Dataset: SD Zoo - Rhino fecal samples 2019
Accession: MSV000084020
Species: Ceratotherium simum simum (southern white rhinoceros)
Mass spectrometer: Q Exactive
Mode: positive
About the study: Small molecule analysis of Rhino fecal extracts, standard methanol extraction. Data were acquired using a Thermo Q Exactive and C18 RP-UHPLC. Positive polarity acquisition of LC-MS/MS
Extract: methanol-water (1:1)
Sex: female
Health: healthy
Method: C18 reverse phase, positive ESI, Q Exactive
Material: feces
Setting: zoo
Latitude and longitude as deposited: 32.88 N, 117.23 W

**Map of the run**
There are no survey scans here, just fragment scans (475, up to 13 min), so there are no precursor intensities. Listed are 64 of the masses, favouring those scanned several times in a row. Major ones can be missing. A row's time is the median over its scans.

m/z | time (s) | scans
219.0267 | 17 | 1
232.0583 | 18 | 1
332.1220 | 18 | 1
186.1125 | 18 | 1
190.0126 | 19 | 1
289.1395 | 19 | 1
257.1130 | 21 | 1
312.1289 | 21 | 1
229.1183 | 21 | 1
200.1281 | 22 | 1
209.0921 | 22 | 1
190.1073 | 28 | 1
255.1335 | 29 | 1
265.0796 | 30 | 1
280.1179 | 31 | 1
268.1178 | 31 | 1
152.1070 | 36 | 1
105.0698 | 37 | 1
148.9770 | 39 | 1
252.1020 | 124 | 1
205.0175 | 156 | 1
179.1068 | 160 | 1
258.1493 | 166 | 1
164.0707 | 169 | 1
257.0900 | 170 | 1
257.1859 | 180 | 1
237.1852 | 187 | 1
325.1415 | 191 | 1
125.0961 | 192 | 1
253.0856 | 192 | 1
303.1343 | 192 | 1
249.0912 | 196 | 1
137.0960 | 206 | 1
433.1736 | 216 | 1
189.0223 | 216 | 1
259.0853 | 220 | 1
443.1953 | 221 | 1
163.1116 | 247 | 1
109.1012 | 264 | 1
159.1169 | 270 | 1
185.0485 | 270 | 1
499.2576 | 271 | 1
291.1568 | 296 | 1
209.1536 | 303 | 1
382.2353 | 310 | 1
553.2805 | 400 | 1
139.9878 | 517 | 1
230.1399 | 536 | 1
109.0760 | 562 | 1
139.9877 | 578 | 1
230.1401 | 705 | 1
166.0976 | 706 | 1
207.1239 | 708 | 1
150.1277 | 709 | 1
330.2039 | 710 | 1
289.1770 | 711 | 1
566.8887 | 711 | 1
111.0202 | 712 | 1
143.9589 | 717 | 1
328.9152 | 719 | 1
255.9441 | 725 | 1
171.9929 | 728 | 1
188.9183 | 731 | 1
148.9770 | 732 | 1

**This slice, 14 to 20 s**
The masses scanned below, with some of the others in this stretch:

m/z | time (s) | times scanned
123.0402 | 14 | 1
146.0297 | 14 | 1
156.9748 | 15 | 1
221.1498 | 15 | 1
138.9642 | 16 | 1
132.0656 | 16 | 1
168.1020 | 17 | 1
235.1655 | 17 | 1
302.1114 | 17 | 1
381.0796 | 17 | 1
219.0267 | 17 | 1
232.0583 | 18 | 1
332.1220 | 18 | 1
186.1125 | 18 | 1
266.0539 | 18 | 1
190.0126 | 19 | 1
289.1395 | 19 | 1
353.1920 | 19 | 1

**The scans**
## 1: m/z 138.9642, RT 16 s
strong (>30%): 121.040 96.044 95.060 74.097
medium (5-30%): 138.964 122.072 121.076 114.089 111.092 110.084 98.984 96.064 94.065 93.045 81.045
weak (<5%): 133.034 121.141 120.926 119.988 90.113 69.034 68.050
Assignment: No confident formula. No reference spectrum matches.

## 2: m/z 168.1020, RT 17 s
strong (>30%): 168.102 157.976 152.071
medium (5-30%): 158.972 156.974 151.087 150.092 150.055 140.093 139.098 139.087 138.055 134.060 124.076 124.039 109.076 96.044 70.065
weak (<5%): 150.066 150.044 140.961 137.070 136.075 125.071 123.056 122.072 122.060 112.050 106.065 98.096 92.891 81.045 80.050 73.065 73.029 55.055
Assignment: The ion is C9H14NO2+. May be an in-source fragment.

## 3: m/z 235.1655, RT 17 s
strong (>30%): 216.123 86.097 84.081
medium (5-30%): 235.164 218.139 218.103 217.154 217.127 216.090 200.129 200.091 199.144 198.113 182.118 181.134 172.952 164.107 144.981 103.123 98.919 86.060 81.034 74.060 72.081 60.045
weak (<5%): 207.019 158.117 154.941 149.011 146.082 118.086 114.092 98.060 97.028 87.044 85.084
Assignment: Ion formula probably C10H23N2O4+. (p = 0.55).
Assigned peaks: 235.164 = precursor | 218.139 = C10H20NO4+ (NH3 lost) | 217.154 = C10H21N2O3+ (H2O lost) | 200.129 = C10H18NO3+ (H2O + NH3 lost) | 199.144 = C10H19N2O2+ (2 H2O lost) | 182.118 = C10H16NO2+ (2 H2O + NH3 lost) | 181.134 = C10H17N2O+ (3 H2O lost) | 164.107 = C10H14NO+ | 118.086 = C5H12NO2+ | 114.092 = C6H12NO+ | 103.123 = C5H15N2+ | 98.060 = C5H8NO+ | 86.097 = C5H12N+ | 86.060 = C4H8NO+ | 84.081 = C5H10N+ | 81.034 = C5H5O+ | 74.060 = C3H8NO+ | 72.081 = C4H10N+ | 60.045 = C2H6NO+

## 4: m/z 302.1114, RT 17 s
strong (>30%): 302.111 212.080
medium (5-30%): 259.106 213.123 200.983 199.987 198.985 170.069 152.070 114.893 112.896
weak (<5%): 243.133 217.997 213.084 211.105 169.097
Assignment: Precursor loses HNCO to 259.106, C5H8O4 to 170.069. No confident formula. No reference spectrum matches.

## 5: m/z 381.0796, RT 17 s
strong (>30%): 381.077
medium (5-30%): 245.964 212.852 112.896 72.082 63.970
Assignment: Reads as inorganic or metal-containing ion. (p = 0.65)

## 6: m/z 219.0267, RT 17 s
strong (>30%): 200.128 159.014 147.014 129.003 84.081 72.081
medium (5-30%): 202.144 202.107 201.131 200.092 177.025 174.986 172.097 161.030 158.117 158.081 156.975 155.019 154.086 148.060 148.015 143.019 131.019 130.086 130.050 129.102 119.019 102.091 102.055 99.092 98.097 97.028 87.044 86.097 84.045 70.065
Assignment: Fragments with one fitting formula: 130.050 C5H8NO3+, 102.055 C4H8NO2+, 97.028 C5H5O2+, 84.045 C4H6NO+, 70.065 C4H8N+. No confident formula. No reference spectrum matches.

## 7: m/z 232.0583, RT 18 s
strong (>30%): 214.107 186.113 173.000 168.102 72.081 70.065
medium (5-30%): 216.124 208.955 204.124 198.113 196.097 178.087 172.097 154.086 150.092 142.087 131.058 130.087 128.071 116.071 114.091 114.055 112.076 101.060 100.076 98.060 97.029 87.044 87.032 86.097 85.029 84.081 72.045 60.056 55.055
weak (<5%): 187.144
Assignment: Ion formula probably C10H11NNaO4+. This ion alone may not settle the call.

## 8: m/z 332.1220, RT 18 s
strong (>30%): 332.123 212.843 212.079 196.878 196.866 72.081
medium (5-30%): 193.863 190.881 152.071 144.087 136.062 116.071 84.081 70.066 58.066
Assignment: Fragments with one fitting formula: 152.071 C8H10NO2+, 136.062 C5H6N5+, 116.071 C5H10NO2+, 84.081 C5H10N+, 72.081 C4H10N+, 70.066 C4H8N+, 58.066 C3H8N+. No confident formula. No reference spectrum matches.

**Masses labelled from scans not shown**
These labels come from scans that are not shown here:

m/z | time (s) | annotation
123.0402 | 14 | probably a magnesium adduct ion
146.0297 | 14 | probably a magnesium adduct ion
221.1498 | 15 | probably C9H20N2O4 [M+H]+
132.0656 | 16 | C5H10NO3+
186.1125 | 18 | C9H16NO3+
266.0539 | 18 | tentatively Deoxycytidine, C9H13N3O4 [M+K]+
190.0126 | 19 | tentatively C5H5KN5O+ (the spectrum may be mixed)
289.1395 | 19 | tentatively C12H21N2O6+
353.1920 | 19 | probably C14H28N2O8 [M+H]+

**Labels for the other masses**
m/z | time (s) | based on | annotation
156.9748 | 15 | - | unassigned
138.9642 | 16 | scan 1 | unassigned
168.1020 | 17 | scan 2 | probably C9H14NO2+
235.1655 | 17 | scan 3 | tentatively C10H23N2O4+
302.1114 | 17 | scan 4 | unassigned
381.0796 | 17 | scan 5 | probably an inorganic or metal-containing ion
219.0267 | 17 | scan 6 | unassigned
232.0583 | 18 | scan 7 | tentatively C10H11NNaO4+
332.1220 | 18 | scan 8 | unassigned